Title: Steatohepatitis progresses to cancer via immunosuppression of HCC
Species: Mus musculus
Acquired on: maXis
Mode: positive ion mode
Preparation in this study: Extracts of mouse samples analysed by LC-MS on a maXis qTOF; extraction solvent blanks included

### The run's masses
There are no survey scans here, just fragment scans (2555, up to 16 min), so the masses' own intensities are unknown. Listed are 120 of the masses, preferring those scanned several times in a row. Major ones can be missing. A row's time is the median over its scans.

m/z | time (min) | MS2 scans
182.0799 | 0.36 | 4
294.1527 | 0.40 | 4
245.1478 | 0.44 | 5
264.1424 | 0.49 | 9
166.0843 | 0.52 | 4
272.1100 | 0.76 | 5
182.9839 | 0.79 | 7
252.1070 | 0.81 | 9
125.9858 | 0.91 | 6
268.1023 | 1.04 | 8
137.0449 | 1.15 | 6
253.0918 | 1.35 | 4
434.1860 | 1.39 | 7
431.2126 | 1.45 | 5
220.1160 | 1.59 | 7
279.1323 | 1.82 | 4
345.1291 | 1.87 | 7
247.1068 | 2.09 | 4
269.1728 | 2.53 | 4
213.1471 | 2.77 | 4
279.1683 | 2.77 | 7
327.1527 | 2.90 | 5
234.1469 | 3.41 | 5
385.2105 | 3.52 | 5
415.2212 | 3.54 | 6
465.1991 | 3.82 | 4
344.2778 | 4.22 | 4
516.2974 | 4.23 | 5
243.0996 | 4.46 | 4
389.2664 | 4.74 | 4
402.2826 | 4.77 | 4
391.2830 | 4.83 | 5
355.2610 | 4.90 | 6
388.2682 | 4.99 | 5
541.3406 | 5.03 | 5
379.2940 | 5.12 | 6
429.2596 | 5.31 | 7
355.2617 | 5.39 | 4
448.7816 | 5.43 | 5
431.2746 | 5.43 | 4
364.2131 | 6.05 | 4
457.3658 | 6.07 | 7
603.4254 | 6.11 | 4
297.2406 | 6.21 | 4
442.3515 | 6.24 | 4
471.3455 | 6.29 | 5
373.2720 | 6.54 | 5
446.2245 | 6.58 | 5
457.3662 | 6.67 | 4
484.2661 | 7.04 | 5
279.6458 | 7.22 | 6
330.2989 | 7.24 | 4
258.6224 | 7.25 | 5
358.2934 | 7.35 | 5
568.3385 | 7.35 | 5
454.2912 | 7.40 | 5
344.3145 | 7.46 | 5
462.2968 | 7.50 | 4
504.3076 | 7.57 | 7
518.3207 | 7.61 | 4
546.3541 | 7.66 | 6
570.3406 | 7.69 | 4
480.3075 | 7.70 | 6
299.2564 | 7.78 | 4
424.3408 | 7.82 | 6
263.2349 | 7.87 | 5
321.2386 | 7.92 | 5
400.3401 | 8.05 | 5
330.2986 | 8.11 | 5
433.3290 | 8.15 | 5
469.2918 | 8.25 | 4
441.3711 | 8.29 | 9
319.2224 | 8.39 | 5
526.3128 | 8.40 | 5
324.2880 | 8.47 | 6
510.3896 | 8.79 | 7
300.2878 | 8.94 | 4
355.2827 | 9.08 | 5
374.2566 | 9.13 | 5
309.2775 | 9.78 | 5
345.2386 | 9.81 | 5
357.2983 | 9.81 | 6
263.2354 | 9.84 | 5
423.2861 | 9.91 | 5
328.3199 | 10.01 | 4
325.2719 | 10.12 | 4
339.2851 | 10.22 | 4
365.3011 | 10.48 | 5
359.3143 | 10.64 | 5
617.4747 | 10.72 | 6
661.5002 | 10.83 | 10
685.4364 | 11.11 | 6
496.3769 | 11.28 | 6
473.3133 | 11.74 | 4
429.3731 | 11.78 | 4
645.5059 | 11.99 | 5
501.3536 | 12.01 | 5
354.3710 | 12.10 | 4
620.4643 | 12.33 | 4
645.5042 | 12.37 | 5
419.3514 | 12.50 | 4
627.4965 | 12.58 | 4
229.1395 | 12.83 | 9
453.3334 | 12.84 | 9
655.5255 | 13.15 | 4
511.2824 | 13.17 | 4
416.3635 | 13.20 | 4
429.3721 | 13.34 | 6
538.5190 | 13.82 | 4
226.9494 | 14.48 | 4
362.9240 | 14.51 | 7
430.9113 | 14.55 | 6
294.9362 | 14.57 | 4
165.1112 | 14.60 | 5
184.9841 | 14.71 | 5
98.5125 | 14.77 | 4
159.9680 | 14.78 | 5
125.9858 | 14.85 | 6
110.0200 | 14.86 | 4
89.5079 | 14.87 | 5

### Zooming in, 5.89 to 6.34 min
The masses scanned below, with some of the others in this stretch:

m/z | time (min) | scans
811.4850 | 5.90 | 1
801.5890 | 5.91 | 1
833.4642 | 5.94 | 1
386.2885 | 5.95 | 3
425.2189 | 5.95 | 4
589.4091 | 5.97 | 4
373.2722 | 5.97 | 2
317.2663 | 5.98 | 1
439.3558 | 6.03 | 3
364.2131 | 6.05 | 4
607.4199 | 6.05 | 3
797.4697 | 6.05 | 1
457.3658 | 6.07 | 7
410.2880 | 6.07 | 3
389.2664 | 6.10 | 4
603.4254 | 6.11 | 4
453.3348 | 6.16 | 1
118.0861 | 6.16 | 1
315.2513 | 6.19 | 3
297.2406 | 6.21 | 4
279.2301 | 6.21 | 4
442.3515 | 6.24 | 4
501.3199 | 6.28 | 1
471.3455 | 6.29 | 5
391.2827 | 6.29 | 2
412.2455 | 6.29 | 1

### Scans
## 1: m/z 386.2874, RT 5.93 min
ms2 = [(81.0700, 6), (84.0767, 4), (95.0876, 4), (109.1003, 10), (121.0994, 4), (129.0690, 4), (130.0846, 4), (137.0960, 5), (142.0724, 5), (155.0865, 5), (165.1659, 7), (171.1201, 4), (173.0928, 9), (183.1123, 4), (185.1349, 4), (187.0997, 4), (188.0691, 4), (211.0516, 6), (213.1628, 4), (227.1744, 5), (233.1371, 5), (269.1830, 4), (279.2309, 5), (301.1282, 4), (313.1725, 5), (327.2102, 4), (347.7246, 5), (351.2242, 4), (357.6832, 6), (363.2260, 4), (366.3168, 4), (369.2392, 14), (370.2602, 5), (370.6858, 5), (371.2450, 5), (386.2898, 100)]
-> Tentative composition C21H40NO5+. A better scan would help confirm this.

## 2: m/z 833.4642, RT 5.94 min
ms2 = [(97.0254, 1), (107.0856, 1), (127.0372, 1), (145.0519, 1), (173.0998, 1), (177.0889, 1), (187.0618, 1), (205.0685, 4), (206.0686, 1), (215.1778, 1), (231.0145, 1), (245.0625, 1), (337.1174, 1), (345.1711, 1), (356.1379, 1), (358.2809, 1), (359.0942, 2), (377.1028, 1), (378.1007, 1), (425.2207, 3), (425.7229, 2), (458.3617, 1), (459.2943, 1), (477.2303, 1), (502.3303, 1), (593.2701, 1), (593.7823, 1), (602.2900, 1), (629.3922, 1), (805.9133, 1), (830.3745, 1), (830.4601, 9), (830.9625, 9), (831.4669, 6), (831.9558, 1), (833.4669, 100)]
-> Ion formula C43H70NaO14+; adduct and structure open. Another ion of the same compound would help confirm this.

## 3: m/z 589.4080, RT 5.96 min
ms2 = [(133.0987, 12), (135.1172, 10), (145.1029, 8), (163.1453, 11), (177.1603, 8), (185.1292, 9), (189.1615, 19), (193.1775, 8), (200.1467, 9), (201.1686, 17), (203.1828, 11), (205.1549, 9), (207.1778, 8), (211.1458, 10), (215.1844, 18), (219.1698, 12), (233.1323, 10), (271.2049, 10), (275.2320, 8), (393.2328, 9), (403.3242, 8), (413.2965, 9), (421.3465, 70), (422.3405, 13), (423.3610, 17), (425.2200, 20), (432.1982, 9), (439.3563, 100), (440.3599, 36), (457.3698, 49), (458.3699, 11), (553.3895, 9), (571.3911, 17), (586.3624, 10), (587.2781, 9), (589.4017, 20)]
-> Tentative composition C35H57O7+. Confidence 0.89.
Fragment ions: 135.1172 C10H15+; 189.1615 C14H21+; 211.1458 C16H19+; 233.1323 C18H17+; 271.2049 C19H27O+; 423.3610 C30H47O+ (C5H10O6 lost); 439.3563 C30H47O2+ (C5H10O5 lost); 553.3895 C35H53O5+ (2 H2O lost); 571.3911 C35H55O6+ (H2O lost); 589.4017 C35H57O7+ precursor

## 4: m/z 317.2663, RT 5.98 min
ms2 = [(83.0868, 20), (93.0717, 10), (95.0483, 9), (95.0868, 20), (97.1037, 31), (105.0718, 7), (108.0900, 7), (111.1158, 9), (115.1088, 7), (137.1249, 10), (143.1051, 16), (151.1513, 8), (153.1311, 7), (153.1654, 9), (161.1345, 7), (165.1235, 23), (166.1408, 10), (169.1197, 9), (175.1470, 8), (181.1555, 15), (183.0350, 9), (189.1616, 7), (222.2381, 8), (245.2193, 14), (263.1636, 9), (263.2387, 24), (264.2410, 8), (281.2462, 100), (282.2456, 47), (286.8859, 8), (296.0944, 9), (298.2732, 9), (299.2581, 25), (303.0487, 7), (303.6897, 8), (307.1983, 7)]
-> Tentative composition C18H37O4+.

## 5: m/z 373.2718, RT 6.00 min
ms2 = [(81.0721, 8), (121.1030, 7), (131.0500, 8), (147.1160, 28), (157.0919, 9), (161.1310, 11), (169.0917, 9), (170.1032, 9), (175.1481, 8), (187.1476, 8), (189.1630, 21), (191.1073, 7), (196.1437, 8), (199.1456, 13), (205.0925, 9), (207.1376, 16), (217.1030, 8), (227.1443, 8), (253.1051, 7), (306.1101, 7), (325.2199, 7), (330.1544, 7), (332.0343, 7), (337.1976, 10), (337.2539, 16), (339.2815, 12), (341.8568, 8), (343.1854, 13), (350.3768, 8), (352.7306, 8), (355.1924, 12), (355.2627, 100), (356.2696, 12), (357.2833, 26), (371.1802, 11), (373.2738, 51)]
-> Ion formula C24H37O3+; adduct and structure open. Confidence 0.95.
Fragment ions: 147.1160 C11H15+; 161.1310 C12H17+; 175.1481 C13H19+ (C11H18O3 lost); 187.1476 C14H19+ (C10H18O3 lost); 189.1630 C14H21+ (C10H16O3 lost); 191.1073 C12H15O2+ (C12H22O lost); 199.1456 C15H19+ (C9H18O3 lost); 207.1376 C13H19O2+ (C11H18O lost); 337.2539 C24H33O+ (2 H2O lost); 355.2627 C24H35O2+ (H2O lost); 373.2738 C24H37O3+ precursor

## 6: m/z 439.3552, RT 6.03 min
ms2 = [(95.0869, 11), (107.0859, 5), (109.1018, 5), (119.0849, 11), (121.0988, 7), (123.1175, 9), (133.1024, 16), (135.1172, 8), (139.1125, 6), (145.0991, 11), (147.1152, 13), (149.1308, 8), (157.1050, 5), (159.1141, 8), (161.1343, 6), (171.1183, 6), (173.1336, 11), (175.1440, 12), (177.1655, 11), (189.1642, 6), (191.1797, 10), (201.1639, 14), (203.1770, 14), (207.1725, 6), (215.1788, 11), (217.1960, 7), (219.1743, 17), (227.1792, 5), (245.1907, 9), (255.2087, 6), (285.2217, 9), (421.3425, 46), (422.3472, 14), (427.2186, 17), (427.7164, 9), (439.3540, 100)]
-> Ion formula C30H47O2+; adduct and structure open. Confidence 0.99.
Fragment ions: 107.0859 C8H11+; 109.1018 C8H13+; 119.0849 C9H11+; 123.1175 C9H15+; 135.1172 C10H15+; 145.0991 C11H13+; 147.1152 C11H15+; 149.1308 C11H17+; 189.1642 C14H21+; 191.1797 C14H23+; 201.1639 C15H21+; 203.1770 C15H23+; 207.1725 C14H23O+; 215.1788 C16H23+; 219.1743 C15H23O+; 227.1792 C17H23+; 245.1907 C17H25O+ (C13H22O lost); 255.2087 C19H27+ (C11H20O2 lost); 285.2217 C20H29O+ (C10H18O lost); 421.3425 C30H45O+ (H2O lost); 439.3540 C30H47O2+ precursor

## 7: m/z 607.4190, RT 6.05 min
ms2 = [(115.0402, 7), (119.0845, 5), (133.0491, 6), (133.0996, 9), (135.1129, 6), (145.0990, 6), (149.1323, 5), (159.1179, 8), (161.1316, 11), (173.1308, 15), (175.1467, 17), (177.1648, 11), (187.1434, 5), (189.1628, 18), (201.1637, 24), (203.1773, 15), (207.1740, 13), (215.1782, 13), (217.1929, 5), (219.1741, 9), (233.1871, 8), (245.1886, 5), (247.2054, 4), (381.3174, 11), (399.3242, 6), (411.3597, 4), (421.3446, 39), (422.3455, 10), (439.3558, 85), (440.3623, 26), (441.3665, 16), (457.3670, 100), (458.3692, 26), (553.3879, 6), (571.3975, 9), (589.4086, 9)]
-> Ion C35H59O8+, likely [M+H]+ of C35H58O8; structure open. Confidence 0.93.
Fragment ions: 119.0845 C9H11+; 133.0491 C5H9O4+; 133.0996 C10H13+; 145.0990 C11H13+; 149.1323 C11H17+; 161.1316 C12H17+; 173.1308 C13H17+; 175.1467 C13H19+; 189.1628 C14H21+; 201.1637 C15H21+; 203.1773 C15H23+; 207.1740 C14H23O+; 215.1782 C16H23+; 217.1929 C16H25+; 219.1741 C15H23O+; 233.1871 C16H25O+; 245.1886 C17H25O+; 247.2054 C17H27O+; 399.3242 C27H43O2+; 411.3597 C29H47O+ (C6H12O7 lost); 439.3558 C30H47O2+ (C5H12O6 lost); 441.3665 C30H49O2+ (C5H10O6 lost); 457.3670 C30H49O3+ (C5H10O5 lost); 553.3879 C35H53O5+ (3 H2O lost); 571.3975 C35H55O6+ (2 H2O lost); 589.4086 C35H57O7+ (H2O lost)

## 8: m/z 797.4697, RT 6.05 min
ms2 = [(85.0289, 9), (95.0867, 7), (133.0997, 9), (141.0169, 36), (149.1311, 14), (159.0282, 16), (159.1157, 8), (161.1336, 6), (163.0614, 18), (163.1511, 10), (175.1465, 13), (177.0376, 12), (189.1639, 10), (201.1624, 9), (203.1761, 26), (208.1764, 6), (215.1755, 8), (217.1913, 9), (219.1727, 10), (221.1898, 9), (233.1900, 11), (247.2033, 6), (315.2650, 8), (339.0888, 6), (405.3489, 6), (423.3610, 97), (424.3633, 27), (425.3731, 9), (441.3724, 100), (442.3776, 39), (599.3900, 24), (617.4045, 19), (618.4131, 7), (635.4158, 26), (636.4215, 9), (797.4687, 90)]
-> [M+H]+ of C42H68O14; a weak lead is Soyasaponin III, CC1(C)CC(O)C2(C)CCC3(C)C(=CCC4C5(C)CCC(OC6OC(C(=O)O)C(O)C(O)C6OC6OC(CO)C(O)C(O)C6O)C(C)(CO)C5CCC43C)C2C1 or something close to it. Confidence 0.66.
Fragment ions: 85.0289 C4H5O2+; 133.0997 C10H13+; 141.0169 C6H5O4+; 149.1311 C11H17+; 159.0282 C6H7O5+; 159.1157 C12H15+; 175.1465 C13H19+; 177.0376 C6H9O6+; 189.1639 C14H21+; 201.1624 C15H21+; 219.1727 C15H23O+; 221.1898 C15H25O+; 233.1900 C16H25O+; 247.2033 C17H27O+; 315.2650 C22H35O+; 339.0888 C12H19O11+; 405.3489 C30H45+; 423.3610 C30H47O+; 425.3731 C30H49O+; 441.3724 C30H49O2+; 599.3900 C36H55O7+ (C6H14O7 lost); 635.4158 C36H59O9+ (C6H10O5 lost); 797.4687 C42H69O14+ precursor

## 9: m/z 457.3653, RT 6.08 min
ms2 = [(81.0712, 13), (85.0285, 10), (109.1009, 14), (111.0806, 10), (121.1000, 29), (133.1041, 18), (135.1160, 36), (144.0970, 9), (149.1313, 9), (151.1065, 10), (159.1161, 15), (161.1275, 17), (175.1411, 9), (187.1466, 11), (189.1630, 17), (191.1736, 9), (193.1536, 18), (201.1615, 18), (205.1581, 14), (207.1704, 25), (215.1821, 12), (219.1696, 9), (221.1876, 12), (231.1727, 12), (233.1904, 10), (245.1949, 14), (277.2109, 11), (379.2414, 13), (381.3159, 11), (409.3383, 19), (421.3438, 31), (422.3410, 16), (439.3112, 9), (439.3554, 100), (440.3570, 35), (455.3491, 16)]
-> Ion formula C30H49O3+; adduct and structure open. Confidence 0.99.
Ranked candidates: niloticin, CC(CC(O)C1OC1(C)C)C1CCC2(C)C3=CCC4C(C)(C)C(=O)CCC4(C)C3CCC12C as [M+H]+ 8%; Masticadienolic acid, CC(=CCCC(C)C1CCC2(C)C3=CCC4C(C)(C)C(O)CCC4(C)C3CCC12C)C(=O)O as [M+H]+ 3%; Soyasapogenol A, CC1(C)CC2C3=CCC4C5(C)CCC(O)C(C)(CO)C5CCC4(C)C3(C)CCC2(C)C(O)C1O as [M+H-H2O]+ 3%; not listed 86%
Fragment ions: 85.0285 C4H5O2+; 109.1009 C8H13+; 111.0806 C7H11O+; 121.1000 C9H13+; 135.1160 C10H15+; 149.1313 C11H17+; 159.1161 C12H15+; 187.1466 C14H19+; 189.1630 C14H21+; 201.1615 C15H21+; 205.1581 C14H21O+; 221.1876 C15H25O+; 231.1727 C16H23O+; 233.1904 C16H25O+; 381.3159 C27H41O+ (C3H8O2 lost); 421.3438 C30H45O+ (2 H2O lost); 439.3554 C30H47O2+ (H2O lost)

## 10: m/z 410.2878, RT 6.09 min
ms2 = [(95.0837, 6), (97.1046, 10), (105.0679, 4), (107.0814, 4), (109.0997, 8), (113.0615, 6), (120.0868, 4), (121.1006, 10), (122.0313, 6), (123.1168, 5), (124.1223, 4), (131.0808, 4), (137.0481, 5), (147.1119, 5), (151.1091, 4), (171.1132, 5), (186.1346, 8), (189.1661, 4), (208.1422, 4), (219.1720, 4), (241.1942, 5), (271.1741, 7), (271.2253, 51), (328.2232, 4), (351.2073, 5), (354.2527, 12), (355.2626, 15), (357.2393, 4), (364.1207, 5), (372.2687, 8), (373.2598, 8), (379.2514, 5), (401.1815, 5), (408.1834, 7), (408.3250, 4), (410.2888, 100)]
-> Ion formula C23H40NO5+; adduct and structure open. A better scan would help confirm this. Confidence 0.91.
Fragment ions: 95.0837 C7H11+; 105.0679 C8H9+; 109.0997 C8H13+; 121.1006 C9H13+; 123.1168 C9H15+; 219.1720 C15H23O+ (C8H17NO4 lost); 271.2253 C16H31O3+ (C7H9NO2 lost); 328.2232 C21H30NO2+; 357.2393 C23H33O3+ (2 H2O + NH3 lost); 410.2888 C23H40NO5+ precursor

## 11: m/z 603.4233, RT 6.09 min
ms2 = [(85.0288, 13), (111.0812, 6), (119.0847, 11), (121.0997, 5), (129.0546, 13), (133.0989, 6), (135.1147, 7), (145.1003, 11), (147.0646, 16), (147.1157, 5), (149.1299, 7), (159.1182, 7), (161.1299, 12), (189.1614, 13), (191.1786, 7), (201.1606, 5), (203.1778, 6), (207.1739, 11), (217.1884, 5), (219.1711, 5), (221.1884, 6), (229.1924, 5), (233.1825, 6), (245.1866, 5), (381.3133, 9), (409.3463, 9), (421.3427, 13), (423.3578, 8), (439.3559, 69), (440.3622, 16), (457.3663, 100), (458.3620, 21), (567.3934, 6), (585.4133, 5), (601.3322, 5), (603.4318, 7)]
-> Ion C36H59O7+, likely [M+H]+ of C36H58O7; structure open. Confidence 0.82.
Fragment ions: 85.0288 C4H5O2+; 111.0812 C7H11O+; 119.0847 C9H11+; 121.0997 C9H13+; 129.0546 C6H9O3+; 135.1147 C10H15+; 145.1003 C11H13+; 147.0646 C6H11O4+; 147.1157 C11H15+; 189.1614 C14H21+; 191.1786 C14H23+; 203.1778 C15H23+; 207.1739 C14H23O+; 221.1884 C15H25O+; 229.1924 C17H25+; 245.1866 C17H25O+; 381.3133 C27H41O+; 409.3463 C29H45O+ (C7H14O6 lost); 421.3427 C30H45O+ (C6H14O6 lost); 423.3578 C30H47O+ (C6H12O6 lost); 439.3559 C30H47O2+ (C6H12O5 lost); 457.3663 C30H49O3+ (C6H10O4 lost); 585.4133 C36H57O6+ (H2O lost)

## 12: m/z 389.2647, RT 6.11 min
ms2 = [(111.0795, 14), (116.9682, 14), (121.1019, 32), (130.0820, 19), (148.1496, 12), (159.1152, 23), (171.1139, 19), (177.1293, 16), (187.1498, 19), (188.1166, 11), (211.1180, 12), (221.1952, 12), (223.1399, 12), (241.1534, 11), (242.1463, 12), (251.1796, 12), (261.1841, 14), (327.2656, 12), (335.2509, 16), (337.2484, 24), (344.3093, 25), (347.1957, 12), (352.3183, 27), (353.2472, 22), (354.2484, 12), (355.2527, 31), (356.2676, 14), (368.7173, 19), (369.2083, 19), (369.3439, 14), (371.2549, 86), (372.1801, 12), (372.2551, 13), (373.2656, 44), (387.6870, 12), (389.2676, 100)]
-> Tentative composition C24H37O4+. A better scan would help confirm this. Some main peaks are unassigned, so the spectrum may be mixed.

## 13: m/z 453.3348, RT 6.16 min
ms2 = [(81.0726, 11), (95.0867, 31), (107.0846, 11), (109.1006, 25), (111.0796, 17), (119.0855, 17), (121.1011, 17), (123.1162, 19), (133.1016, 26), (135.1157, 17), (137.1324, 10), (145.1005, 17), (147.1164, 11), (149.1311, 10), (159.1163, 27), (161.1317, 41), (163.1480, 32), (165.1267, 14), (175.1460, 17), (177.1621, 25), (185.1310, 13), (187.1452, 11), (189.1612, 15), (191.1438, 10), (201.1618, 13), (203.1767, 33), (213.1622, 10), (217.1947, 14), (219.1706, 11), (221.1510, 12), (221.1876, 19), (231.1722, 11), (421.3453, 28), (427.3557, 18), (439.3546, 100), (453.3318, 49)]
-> Ion formula C30H45O3+; adduct and structure open. Confidence 0.99.
Fragment ions: 107.0846 C8H11+; 109.1006 C8H13+; 111.0796 C7H11O+; 119.0855 C9H11+; 121.1011 C9H13+; 123.1162 C9H15+; 133.1016 C10H13+; 135.1157 C10H15+; 137.1324 C10H17+; 145.1005 C11H13+; 147.1164 C11H15+; 149.1311 C11H17+; 159.1163 C12H15+; 161.1317 C12H17+; 163.1480 C12H19+; 165.1267 C11H17O+; 175.1460 C13H19+; 177.1621 C13H21+; 185.1310 C14H17+; 189.1612 C14H21+; 201.1618 C15H21+; 203.1767 C15H23+; 213.1622 C16H21+; 217.1947 C16H25+; 221.1510 C14H21O2+; 221.1876 C15H25O+; 231.1722 C16H23O+; 453.3318 C30H45O3+ precursor

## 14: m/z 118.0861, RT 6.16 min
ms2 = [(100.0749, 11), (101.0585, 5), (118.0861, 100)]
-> Ion formula C5H12NO2+; adduct and structure open. Confidence 0.91.
Fragment ions: 100.0749 C5H10NO+ (H2O lost); 101.0585 C5H9O2+ (NH3 lost); 118.0861 C5H12NO2+ precursor

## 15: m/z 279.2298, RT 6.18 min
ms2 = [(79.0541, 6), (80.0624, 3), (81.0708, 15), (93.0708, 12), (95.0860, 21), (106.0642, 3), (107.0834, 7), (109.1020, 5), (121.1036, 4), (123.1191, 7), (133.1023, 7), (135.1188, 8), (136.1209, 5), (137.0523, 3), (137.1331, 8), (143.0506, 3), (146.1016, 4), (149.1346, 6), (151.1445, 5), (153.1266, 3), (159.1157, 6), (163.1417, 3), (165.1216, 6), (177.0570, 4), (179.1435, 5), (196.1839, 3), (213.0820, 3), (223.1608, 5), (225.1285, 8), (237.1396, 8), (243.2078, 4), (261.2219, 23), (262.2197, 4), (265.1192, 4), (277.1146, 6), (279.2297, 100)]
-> Ion formula C18H31O2+; adduct and structure open.

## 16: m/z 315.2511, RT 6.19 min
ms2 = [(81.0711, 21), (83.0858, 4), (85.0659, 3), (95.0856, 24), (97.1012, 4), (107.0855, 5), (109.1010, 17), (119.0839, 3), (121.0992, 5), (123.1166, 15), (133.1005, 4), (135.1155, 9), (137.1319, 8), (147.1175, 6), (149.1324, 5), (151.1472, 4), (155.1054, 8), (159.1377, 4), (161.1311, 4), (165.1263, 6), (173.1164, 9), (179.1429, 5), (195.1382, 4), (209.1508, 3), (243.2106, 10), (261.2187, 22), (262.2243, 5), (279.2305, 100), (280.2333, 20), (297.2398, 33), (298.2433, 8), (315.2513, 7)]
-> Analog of FA 18:2;O; mass difference +18.0106, +H2O. That gives C18H35O4+. The link is tentative.
Fragment ions: 83.0858 C6H11+; 95.0856 C7H11+; 97.1012 C7H13+; 107.0855 C8H11+; 109.1010 C8H13+; 119.0839 C9H11+; 121.0992 C9H13+; 123.1166 C9H15+ (C9H20O4 lost); 133.1005 C10H13+; 135.1155 C10H15+; 137.1319 C10H17+ (C8H18O4 lost); 147.1175 C11H15+; 149.1324 C11H17+; 151.1472 C11H19+ (C7H16O4 lost); 161.1311 C12H17+; 165.1263 C11H17O+; 243.2106 C18H27+; 261.2187 C18H29O+ (3 H2O lost); 279.2305 C18H31O2+ (2 H2O lost); 297.2398 C18H33O3+ (H2O lost); 315.2513 C18H35O4+ precursor

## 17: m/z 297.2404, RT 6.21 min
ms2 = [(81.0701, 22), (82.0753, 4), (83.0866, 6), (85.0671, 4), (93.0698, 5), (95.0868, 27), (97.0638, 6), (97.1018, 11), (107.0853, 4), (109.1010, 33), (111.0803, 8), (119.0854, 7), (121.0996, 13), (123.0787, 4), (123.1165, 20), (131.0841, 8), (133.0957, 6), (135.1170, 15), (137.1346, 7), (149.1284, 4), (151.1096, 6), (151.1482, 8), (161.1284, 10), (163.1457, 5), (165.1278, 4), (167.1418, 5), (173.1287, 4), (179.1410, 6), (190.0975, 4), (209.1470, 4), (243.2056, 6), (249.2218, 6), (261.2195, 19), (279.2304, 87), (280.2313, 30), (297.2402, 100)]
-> Ion formula C18H33O3+; adduct and structure open. Confidence 1.00.
Fragment ions: 81.0701 C6H9+; 93.0698 C7H9+; 97.0638 C6H9O+; 97.1018 C7H13+; 107.0853 C8H11+ (C10H22O3 lost); 109.1010 C8H13+ (C10H20O3 lost); 111.0803 C7H11O+ (C11H22O2 lost); 119.0854 C9H11+; 121.0996 C9H13+ (C9H20O3 lost); 123.0787 C8H11O+ (C10H22O2 lost); 123.1165 C9H15+ (C9H18O3 lost); 131.0841 C10H11+; 135.1170 C10H15+ (C8H18O3 lost); 151.1096 C10H15O+ (C8H18O2 lost); 151.1482 C11H19+ (C7H14O3 lost); 163.1457 C12H19+ (C6H14O3 lost); 165.1278 C11H17O+ (C7H16O2 lost); 167.1418 C11H19O+ (C7H14O2 lost); 179.1410 C12H19O+ (C6H14O2 lost); 249.2218 C17H29O+ (CH4O2 lost); 261.2195 C18H29O+ (2 H2O lost); 279.2304 C18H31O2+ (H2O lost); 297.2402 C18H33O3+ precursor

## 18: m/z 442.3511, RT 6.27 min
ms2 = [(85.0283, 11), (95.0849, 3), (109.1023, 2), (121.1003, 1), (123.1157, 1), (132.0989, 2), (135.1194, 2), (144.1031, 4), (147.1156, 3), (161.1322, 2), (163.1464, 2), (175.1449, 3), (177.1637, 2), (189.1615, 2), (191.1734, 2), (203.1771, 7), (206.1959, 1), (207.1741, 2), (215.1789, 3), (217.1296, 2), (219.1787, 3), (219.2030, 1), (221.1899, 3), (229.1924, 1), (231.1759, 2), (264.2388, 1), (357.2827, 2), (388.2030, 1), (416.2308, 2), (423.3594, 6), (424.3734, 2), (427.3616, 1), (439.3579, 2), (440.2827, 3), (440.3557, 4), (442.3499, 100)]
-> Ion formula C25H48NO5+; adduct and structure open. A better scan would help confirm this.

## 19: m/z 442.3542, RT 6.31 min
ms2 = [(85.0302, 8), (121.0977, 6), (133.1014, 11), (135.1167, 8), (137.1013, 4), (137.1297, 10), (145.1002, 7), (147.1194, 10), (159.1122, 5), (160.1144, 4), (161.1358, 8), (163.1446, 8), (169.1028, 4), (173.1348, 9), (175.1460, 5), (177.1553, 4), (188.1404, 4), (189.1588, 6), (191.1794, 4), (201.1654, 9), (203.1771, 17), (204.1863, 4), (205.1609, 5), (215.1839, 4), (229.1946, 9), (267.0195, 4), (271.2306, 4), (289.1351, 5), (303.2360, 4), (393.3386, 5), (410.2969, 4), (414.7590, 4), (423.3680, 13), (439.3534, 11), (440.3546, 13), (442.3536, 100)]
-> Tentative composition C25H48NO5+. A better scan would help confirm this.

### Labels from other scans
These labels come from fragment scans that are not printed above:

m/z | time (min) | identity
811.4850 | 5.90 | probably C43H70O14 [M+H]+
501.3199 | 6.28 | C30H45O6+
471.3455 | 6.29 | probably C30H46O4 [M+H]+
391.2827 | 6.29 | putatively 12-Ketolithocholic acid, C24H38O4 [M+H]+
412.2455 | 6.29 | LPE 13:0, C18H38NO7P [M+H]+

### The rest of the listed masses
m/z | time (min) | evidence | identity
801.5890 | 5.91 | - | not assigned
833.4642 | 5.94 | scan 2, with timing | probably [M+Na]+ of the molecule that gives 811.4850 (C43H70O14)
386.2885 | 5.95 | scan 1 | tentatively C21H40NO5+
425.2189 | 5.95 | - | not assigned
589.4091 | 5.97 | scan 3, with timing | probably [M+H-H2O]+ of the molecule that gives 607.4199 (C35H58O8)
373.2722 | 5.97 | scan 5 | C24H37O3+
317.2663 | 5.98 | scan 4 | tentatively C18H37O4+
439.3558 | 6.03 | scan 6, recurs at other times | C30H47O2+ (perhaps background, or a peak's tail)
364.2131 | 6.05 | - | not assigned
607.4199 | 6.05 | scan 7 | probably C35H58O8 [M+H]+
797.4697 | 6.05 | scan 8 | tentatively Soyasaponin III or an isomer, C42H68O14 [M+H]+
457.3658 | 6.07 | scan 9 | C30H49O3+
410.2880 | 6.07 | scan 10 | probably C23H40NO5+
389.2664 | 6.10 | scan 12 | tentatively C24H37O4+ (the spectrum may be mixed)
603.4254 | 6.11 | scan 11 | probably C36H58O7 [M+H]+
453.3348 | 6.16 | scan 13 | C30H45O3+
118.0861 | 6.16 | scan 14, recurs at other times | C5H12NO2+ (perhaps background, or a peak's tail)
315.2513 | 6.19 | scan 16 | C18H35O4+
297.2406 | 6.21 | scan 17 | C18H33O3+
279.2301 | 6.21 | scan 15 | probably C18H31O2+
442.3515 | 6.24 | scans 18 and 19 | probably C25H48NO5+

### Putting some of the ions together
- At 5.90 min, 2 masses probably come from one molecule, C43H70O14: 811.4850 [M+H]+ and 833.4642 [M+Na]+.
- At 6.05 min, 2 masses probably come from one molecule, C35H58O8: 607.4199 [M+H]+ and 589.4091 [M+H-H2O]+.